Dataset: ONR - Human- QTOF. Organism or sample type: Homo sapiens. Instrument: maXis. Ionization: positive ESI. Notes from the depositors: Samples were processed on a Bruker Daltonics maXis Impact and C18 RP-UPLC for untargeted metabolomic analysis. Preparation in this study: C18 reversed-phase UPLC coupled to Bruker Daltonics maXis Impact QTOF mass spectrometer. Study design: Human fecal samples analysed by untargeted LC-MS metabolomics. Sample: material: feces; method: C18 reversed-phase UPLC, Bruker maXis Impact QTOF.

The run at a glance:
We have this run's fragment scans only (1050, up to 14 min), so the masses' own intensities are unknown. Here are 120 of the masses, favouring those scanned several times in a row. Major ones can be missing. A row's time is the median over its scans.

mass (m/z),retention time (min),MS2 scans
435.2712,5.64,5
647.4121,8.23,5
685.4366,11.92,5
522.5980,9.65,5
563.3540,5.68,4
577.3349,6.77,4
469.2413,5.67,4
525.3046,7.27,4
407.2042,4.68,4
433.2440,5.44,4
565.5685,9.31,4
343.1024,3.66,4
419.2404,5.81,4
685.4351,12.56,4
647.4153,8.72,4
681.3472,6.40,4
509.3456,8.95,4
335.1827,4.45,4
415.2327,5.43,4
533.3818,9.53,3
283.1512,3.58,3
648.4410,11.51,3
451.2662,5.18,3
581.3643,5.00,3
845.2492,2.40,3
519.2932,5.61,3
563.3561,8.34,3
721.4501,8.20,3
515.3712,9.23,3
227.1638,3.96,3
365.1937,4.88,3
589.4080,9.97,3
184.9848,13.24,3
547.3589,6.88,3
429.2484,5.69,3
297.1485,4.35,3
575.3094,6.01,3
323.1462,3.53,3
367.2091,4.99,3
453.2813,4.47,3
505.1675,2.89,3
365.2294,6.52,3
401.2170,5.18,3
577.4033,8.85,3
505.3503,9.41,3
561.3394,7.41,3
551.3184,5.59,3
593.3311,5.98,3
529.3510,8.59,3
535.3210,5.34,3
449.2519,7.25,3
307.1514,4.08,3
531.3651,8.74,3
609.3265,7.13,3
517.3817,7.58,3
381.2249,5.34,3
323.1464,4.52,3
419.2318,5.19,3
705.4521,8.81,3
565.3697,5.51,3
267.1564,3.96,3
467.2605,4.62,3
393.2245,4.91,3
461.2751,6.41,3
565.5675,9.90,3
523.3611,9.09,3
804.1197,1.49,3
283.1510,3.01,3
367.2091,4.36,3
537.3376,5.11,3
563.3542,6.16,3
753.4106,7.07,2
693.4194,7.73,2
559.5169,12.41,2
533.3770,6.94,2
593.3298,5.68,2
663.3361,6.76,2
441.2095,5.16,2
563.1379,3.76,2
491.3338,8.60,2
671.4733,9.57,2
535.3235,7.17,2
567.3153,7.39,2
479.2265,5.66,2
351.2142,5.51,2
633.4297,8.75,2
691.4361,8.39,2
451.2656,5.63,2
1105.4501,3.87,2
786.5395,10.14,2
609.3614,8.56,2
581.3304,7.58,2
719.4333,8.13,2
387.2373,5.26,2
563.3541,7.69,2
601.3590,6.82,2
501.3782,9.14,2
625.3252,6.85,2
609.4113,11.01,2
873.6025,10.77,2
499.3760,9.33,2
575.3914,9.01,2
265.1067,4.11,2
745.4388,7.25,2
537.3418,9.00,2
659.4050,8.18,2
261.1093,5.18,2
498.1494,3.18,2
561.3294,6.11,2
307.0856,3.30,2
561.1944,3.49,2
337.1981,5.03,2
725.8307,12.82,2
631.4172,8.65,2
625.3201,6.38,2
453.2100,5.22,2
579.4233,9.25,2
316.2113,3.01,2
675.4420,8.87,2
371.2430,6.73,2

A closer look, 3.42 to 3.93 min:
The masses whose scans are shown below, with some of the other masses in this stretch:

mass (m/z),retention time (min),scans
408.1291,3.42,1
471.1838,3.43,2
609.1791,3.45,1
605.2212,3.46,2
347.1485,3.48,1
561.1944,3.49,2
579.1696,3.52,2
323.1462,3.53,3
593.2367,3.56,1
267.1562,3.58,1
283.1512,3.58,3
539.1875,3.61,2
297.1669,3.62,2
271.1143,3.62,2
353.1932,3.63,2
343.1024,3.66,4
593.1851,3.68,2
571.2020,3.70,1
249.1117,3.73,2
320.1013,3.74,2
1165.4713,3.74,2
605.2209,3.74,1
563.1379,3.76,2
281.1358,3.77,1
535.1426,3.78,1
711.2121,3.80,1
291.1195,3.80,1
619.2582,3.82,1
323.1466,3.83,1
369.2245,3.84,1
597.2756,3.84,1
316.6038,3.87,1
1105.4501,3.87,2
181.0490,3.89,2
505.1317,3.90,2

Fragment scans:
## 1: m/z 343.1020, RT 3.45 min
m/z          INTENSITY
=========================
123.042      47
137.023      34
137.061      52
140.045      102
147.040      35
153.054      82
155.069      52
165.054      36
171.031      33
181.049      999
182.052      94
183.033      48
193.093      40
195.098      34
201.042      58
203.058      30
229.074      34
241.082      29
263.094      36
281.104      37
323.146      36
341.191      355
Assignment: Best ion formula, uncertain: C15H19O9+. This scan alone may not settle the call.
Fragment ions: 181.049 = C9H9O4+; 155.069 = C8H11O3+; 153.054 = C8H9O3+; 140.045 = C7H8O3+•

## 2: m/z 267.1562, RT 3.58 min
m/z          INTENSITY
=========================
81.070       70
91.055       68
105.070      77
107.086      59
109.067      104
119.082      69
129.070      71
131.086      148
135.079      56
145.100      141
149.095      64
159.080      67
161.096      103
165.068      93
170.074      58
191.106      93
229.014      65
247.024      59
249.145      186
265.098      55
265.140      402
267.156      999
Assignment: Best ion formula, uncertain: C13H24NaO4+. This scan alone may not settle the call.
Fragment ions: 267.156 = C13H24NaO4+ (precursor); 249.145 = C13H22NaO3+ (H2O lost); 161.096 = C11H13O+; 149.095 = C10H13O+; 145.100 = C11H13+; 135.079 = C7H12NaO+; 131.086 = C10H11+; 129.070 = C10H9+; 107.086 = C8H11+; 105.070 = C8H9+; 91.055 = C7H7+; 81.070 = C6H9+

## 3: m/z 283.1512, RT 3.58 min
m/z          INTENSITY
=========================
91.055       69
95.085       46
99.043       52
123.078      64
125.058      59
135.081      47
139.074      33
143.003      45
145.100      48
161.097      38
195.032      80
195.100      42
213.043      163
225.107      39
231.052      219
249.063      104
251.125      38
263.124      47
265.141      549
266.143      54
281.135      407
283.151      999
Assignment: Best ion formula, uncertain: C13H24NaO5+. This scan alone may not settle the call.

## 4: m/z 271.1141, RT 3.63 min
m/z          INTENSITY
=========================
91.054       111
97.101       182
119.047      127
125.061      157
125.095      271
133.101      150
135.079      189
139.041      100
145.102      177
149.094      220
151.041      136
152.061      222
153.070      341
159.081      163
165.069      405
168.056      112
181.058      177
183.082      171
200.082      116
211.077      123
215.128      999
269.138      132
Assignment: Fragments with one fitting formula: 133.101 C10H13+, 125.061 C7H9O2+, 97.101 C7H13+, 91.054 C7H7+.

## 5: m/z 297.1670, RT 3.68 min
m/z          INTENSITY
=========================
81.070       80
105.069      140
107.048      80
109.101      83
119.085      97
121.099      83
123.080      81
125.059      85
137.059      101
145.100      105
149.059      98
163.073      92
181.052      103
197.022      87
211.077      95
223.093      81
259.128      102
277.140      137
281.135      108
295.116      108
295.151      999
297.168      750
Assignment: Fragments with one fitting formula: 109.101 C8H13+, 81.070 C6H9+.

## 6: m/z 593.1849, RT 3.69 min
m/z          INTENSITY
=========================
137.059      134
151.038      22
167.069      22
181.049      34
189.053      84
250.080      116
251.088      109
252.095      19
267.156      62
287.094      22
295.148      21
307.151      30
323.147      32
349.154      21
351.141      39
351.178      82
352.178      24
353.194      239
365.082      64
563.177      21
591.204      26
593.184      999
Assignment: C26H34NaO14+; most likely C26H34O14 as [M+Na]+. No structure assigned. This scan alone may not settle the call.
Structure candidates for C26H34O14 [M+Na]+, most likely first: COc1cc(C(=O)OCC2OC(Oc3c(OC)cc(CC(O)CO)cc3OC)C(O)C(O)C2O)cc(OC)c1O (in silico) 0.16; none of these 0.84
Fragment ions: 593.184 = C26H34NaO14+ (precursor); 563.177 = C25H32NaO13+ (CH2O lost); 365.082 = C15H18NaO9+; 307.151 = C15H24NaO5+; 267.156 = C13H24NaO4+; 251.088 = C11H16NaO5+; 250.080 = C11H15NaO5+•; 181.049 = C9H9O4+; 167.069 = C9H11O3+; 137.059 = C8H9O2+

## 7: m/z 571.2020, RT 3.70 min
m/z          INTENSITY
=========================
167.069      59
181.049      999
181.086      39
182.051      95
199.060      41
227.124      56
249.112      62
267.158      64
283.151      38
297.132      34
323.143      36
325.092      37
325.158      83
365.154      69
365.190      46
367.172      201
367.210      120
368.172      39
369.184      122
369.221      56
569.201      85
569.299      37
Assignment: Elutes with scan 6, and the two masses fit one molecule, C26H34O14, as [M+Na]+ there and [M+H]+ here. So this ion is probably C26H35O14+.
Fragment ions: 367.210 = C20H31O6+; 325.158 = C24H21O+; 267.158 = C15H23O4+; 249.112 = C14H17O4+; 199.060 = C9H11O5+; 181.049 = C9H9O4+; 167.069 = C9H11O3+

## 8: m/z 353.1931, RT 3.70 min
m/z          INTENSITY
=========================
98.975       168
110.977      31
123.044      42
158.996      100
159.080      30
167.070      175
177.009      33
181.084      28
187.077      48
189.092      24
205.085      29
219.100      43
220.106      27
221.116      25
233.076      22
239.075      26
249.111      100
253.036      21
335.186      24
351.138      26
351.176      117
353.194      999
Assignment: Best ion formula, uncertain: C17H30NaO6+.

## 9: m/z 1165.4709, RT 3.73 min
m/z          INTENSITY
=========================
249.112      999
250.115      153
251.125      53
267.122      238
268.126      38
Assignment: Ion formula C56H77O26+; adduct and structure open. Class: Lignan glycosides.
Fragment ions: 267.122 = C14H19O5+; 249.112 = C14H17O4+

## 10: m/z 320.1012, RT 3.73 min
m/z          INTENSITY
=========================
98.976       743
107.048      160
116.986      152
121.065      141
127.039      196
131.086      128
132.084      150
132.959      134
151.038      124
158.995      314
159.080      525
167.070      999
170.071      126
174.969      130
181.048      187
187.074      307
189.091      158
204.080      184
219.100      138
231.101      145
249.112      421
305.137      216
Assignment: Fragments with one fitting formula: 131.086 C10H11+, 121.065 C8H9O+.

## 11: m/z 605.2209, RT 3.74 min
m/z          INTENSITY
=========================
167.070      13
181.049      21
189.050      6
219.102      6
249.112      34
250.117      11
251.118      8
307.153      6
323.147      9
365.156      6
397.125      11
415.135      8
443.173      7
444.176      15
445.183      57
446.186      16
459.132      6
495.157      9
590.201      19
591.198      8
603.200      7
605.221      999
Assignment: Likely Lyoniresinol 9'-glucoside, COc1cc(C2c3c(cc(OC)c(O)c3OC)CC(CO)C2COC2OC(CO)C(O)C(O)C2O)cc(OC)c1O or a close isomer (C28H38O13, [M+Na]+). Class: Lignan glycosides.
Fragment ions: 605.221 = C28H38NaO13+ (precursor); 590.201 = C27H35NaO13+•; 397.125 = C20H22NaO7+; 365.156 = C17H26NaO7+; 249.112 = C14H17O4+; 219.102 = C13H15O3+; 181.049 = C9H9O4+; 167.070 = C9H11O3+

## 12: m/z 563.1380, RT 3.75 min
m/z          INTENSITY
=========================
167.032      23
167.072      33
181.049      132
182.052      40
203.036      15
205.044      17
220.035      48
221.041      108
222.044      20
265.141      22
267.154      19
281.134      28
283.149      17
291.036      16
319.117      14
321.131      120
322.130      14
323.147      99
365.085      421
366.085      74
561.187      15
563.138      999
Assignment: Tentatively COc1cc(C(=O)OCC2OC(Oc3c(OC)cc(C(=O)O)cc3OC)C(O)C(O)C2O)cc(OC)c1O or a related isomer (C24H28O14, [M+Na]+).
Structure candidates for C24H28O14 [M+Na]+, most likely first: COc1cc(C(=O)OCC2OC(Oc3c(OC)cc(C(=O)O)cc3OC)C(O)C(O)C2O)cc(OC)c1O 0.12; COc1cc(C(=O)OCC2OC(OC(=O)c3cc(OC)c(O)c(OC)c3)C(O)C(O)C2O)cc(OC)c1O 0.04; none of these 0.84
Fragment ions: 563.138 = C24H28NaO14+ (precursor); 221.041 = C9H10NaO5+; 181.049 = C9H9O4+; 167.032 = C6H8NaO4+

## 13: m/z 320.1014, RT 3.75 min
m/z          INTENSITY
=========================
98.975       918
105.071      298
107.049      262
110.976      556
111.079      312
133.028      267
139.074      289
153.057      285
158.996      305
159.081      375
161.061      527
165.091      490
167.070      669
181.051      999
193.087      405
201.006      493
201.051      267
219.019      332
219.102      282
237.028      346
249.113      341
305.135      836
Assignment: Fragments with one fitting formula: 105.071 C8H9+.

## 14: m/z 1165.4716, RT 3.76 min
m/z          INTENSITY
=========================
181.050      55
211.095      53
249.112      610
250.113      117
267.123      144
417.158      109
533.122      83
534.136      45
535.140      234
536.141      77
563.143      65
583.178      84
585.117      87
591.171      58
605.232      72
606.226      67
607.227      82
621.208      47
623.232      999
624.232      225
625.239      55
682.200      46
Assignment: Ion formula C56H77O26+; adduct and structure open. This scan alone may not settle the call. Some main peaks are unassigned, so the spectrum may be mixed.

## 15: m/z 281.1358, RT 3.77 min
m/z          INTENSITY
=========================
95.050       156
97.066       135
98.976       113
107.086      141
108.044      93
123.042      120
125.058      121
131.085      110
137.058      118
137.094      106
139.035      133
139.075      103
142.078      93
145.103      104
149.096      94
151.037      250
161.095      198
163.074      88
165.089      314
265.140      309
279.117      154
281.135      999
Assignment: Fragments with one fitting formula: 107.086 C8H11+, 97.066 C6H9O+, 95.050 C6H7O+.

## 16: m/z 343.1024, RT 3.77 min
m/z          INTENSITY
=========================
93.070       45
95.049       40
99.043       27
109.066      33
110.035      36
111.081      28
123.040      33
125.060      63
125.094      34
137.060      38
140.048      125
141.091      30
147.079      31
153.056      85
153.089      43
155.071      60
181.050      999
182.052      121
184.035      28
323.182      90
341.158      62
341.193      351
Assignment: Tentatively COc1cc(C(=O)OCC2OC(O)C(O)C(O)C2O)cc(OC)c1O or a related isomer (C15H20O10, [M+H-H2O]+).
Structure candidates, most likely first: COc1cc(C(=O)OCC2OC(O)C(O)C(O)C2O)cc(OC)c1O as [M+H-H2O]+ 0.43; Benzoic acid + 1O, 2MeO, O-Hex, COc1cc(C(=O)OC2OC(CO)C(O)C(O)C2O)cc(OC)c1O as [M+H-H2O]+ 0.06; COc1cc(C(=O)OC2C(O)OC(CO)C(O)C2O)cc(OC)c1O as [M+H-H2O]+ 0.05; COc1cc(C(=O)OC2C(O)C(O)OC(CO)C2O)cc(OC)c1O as [M+H-H2O]+ (in silico) 0.05; COc1cc2cc(OC)c1OC1OC(COC2=O)C(O)C(O)C1O as [M+H]+ 0.03; none of these 0.38
Fragment ions: 181.050 = C9H9O4+; 155.071 = C8H11O3+; 153.056 = C8H9O3+; 125.060 = C7H9O2+; 95.049 = C6H7O+; 93.070 = C7H9+

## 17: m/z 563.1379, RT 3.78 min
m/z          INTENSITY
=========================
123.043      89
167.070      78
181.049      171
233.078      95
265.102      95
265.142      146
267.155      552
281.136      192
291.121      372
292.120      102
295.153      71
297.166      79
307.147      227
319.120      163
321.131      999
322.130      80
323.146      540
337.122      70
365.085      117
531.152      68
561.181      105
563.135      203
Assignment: Tentatively COc1cc(C(=O)OCC2OC(Oc3c(OC)cc(C(=O)O)cc3OC)C(O)C(O)C2O)cc(OC)c1O or a related isomer (C24H28O14, [M+Na]+). This scan alone may not settle the call.
Structure candidates for C24H28O14 [M+Na]+, most likely first: COc1cc(C(=O)OCC2OC(Oc3c(OC)cc(C(=O)O)cc3OC)C(O)C(O)C2O)cc(OC)c1O 0.27; COc1cc(C(=O)OCC2OC(OC(=O)c3cc(OC)c(O)c(OC)c3)C(O)C(O)C2O)cc(OC)c1O 0.12; none of these 0.61
Fragment ions: 563.135 = C24H28NaO14+ (precursor); 265.102 = C21H13+; 233.078 = C11H14NaO4+; 181.049 = C9H9O4+; 167.070 = C9H11O3+; 123.043 = C5H8NaO2+

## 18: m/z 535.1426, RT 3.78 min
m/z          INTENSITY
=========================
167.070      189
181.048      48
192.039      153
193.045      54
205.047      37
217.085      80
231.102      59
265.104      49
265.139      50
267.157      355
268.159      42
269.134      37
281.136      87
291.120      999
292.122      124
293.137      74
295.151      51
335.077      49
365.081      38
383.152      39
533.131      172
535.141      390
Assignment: Best ion formula, uncertain: C23H28NaO13+. Class: Tannins.
Structure candidates for C23H28O13 [M+Na]+, most likely first: COc1cc(C(=O)OCC2OC(Oc3cc(O)c(OC)c(OC)c3)C(O)C(O)C2O)cc(OC)c1O 0.21; COc1cc(O)cc(OC)c1OC1OC(COC(=O)c2c(OC)cc(O)cc2OC)C(O)C(O)C1O 0.04; none of these 0.75
Fragment ions: 535.141 = C23H28NaO13+ (precursor); 335.077 = C16H15O8+; 291.120 = C14H20NaO5+; 265.139 = C13H22NaO4+; 265.104 = C12H18NaO5+; 231.102 = C14H15O3+; 192.039 = C8H9NaO4+•; 167.070 = C9H11O3+

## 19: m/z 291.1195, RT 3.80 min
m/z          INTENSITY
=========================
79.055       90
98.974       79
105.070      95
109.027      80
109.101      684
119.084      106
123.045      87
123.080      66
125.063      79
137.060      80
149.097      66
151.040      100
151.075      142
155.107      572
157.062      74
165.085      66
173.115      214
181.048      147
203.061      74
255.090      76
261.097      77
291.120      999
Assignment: Best ion formula, uncertain: C14H20NaO5+. This scan alone may not settle the call.
Fragment ions: 291.120 = C14H20NaO5+ (precursor); 181.048 = C9H9O4+; 157.062 = C9H10NaO+; 155.107 = C9H15O2+; 151.075 = C9H11O2+; 151.040 = C8H7O3+; 149.097 = C10H13O+; 137.060 = C8H9O2+; 123.080 = C8H11O+; 123.045 = C7H7O2+; 109.101 = C8H13+; 109.027 = C6H5O2+; 105.070 = C8H9+; 79.055 = C6H7+

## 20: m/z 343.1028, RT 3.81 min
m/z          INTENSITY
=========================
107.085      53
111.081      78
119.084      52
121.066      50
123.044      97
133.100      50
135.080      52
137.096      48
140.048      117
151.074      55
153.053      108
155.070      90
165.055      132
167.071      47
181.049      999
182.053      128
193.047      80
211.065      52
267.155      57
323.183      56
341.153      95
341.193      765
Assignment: C15H19O9+; most likely C15H18O9 as [M+H]+. No structure assigned.
Fragment ions: 181.049 = C9H9O4+; 167.071 = C9H11O3+; 165.055 = C9H9O3+; 155.070 = C8H11O3+; 140.048 = C7H8O3+•; 137.096 = C9H13O+; 135.080 = C9H11O+; 133.100 = C10H13+; 123.044 = C7H7O2+; 121.066 = C8H9O+; 119.084 = C9H11+; 111.081 = C7H11O+; 107.085 = C8H11+

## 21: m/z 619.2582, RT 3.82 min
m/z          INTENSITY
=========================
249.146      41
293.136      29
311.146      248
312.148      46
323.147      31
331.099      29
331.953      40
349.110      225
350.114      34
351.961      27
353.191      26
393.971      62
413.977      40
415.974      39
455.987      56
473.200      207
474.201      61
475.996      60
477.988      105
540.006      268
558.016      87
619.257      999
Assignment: Best ion formula, uncertain: C26H44NaO15+.

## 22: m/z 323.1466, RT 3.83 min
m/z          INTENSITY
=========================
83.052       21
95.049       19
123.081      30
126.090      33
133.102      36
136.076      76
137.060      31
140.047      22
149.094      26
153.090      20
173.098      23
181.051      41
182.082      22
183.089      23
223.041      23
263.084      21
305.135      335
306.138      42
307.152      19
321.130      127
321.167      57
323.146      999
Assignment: Best ion formula, uncertain: C15H24NaO6+.
Fragment ions: 323.146 = C15H24NaO6+ (precursor); 305.135 = C15H22NaO5+ (H2O lost); 181.051 = C9H9O4+; 153.090 = C9H13O2+; 149.094 = C8H14NaO+; 137.060 = C8H9O2+; 133.102 = C10H13+; 123.081 = C8H11O+; 95.049 = C6H7O+

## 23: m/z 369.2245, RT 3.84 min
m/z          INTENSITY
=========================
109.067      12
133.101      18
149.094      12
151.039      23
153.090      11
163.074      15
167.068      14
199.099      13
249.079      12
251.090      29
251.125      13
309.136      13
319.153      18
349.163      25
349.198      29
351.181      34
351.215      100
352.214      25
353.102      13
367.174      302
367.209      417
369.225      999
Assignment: C18H34NaO6+; most likely C18H34O6 as [M+Na]+. No structure assigned.

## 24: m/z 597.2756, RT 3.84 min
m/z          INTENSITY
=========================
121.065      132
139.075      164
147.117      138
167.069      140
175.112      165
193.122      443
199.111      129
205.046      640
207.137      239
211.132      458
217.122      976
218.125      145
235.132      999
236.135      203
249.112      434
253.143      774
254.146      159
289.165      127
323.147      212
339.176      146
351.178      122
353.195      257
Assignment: C26H45O15+; most likely C26H44O15 as [M+H]+. No structure assigned. This scan alone may not settle the call.
Fragment ions: 353.195 = C19H29O6+; 323.147 = C17H23O6+; 289.165 = C14H25O6+; 253.143 = C14H21O4+; 249.112 = C14H17O4+; 235.132 = C14H19O3+; 217.122 = C14H17O2+; 211.132 = C12H19O3+; 207.137 = C13H19O2+; 199.111 = C14H15O+; 193.122 = C12H17O2+; 175.112 = C12H15O+; 167.069 = C9H11O3+; 147.117 = C11H15+; 139.075 = C8H11O2+; 121.065 = C8H9O+

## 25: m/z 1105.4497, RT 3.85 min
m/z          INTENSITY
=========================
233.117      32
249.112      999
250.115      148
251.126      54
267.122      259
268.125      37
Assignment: Ion formula C54H73O24+; adduct and structure open. Class: Lignan glycosides.
Fragment ions: 267.122 = C14H19O5+; 251.126 = C14H19O4+; 249.112 = C14H17O4+

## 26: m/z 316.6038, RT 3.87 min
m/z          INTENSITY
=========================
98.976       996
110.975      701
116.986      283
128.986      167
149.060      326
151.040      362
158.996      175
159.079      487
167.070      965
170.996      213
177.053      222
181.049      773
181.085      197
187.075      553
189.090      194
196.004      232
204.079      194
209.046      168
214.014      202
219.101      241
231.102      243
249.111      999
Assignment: No confident match or formula.

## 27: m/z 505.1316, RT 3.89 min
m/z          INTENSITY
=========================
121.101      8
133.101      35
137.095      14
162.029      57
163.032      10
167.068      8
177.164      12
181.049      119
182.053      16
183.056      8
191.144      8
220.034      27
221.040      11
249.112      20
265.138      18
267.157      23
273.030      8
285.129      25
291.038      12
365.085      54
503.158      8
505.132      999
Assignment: C22H26NaO12+; most likely C22H26O12 as [M+Na]+. No structure assigned. Class: Tannins.
Structure candidates for C22H26O12 [M+Na]+, most likely first: COc1cc(OC2OC(COC(=O)c3cc(OC)c(O)c(OC)c3)C(O)C(O)C2O)ccc1O 0.24; 4-Hydroxy-2-methoxyphenol 1-O-(6-O-syringoyl)glucoside, COc1cc(O)ccc1OC1OC(COC(=O)c2cc(OC)c(O)c(OC)c2)C(O)C(O)C1O 0.22; none of these 0.54
Fragment ions: 505.132 = C22H26NaO12+ (precursor); 249.112 = C14H17O4+; 220.034 = C9H9NaO5+•; 191.144 = C13H19O+; 181.049 = C9H9O4+; 177.164 = C13H21+; 167.068 = C7H12NaO3+; 162.029 = C7H7NaO3+•; 137.095 = C9H13O+; 133.101 = C10H13+; 121.101 = C9H13+

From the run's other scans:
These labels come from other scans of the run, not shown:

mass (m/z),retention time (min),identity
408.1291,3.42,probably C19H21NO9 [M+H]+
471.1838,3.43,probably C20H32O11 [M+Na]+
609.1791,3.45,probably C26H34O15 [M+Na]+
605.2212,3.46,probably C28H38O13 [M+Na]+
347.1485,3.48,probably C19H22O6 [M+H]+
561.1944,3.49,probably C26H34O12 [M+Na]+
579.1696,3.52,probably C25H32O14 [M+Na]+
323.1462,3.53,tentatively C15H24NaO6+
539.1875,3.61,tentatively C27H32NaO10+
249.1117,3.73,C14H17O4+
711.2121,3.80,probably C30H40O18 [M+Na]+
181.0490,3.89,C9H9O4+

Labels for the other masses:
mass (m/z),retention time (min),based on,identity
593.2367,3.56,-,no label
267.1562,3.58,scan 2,tentatively C13H24NaO4+
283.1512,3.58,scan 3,tentatively C13H24NaO5+
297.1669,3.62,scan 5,no label
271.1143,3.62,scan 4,no label
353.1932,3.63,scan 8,tentatively C17H30NaO6+
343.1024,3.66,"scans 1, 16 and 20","tentatively COc1cc(C(=O)OCC2OC(O)C(O)C(O)C2O)cc(OC)c1O or an isomer, C15H20O10 [M+H-H2O]+"
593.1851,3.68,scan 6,probably C26H34O14 [M+Na]+
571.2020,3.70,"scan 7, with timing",probably [M+H]+ of the molecule that gives 593.1851 (C26H34O14)
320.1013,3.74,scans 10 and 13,no label
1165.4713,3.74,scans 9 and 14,C56H77O26+
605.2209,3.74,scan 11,"likely Lyoniresinol 9'-glucoside or an isomer, C28H38O13 [M+Na]+"
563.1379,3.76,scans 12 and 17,"tentatively COc1cc(C(=O)OCC2OC(Oc3c(OC)cc(C(=O)O)cc3OC)C(O)C(O)C2O)cc(OC)c1O or an isomer, C24H28O14 [M+Na]+"
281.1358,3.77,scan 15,no label
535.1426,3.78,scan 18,tentatively C23H28NaO13+
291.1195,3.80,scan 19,tentatively C14H20NaO5+
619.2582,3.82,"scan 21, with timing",probably [M+Na]+ of the molecule that gives 597.2756 (C26H44O15)
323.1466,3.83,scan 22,tentatively C15H24NaO6+
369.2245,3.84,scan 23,probably C18H34O6 [M+Na]+
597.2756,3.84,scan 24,probably C26H44O15 [M+H]+
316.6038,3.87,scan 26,no label
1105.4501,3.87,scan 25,C54H73O24+
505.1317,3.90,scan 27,probably C22H26O12 [M+Na]+

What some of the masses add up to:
- At 3.68 min, 2 masses probably come from one molecule, C26H34O14: 593.1851 [M+Na]+ and 571.2020 [M+H]+.
- At 3.84 min, 2 masses probably come from one molecule, C26H44O15: 597.2756 [M+H]+ and 619.2582 [M+Na]+.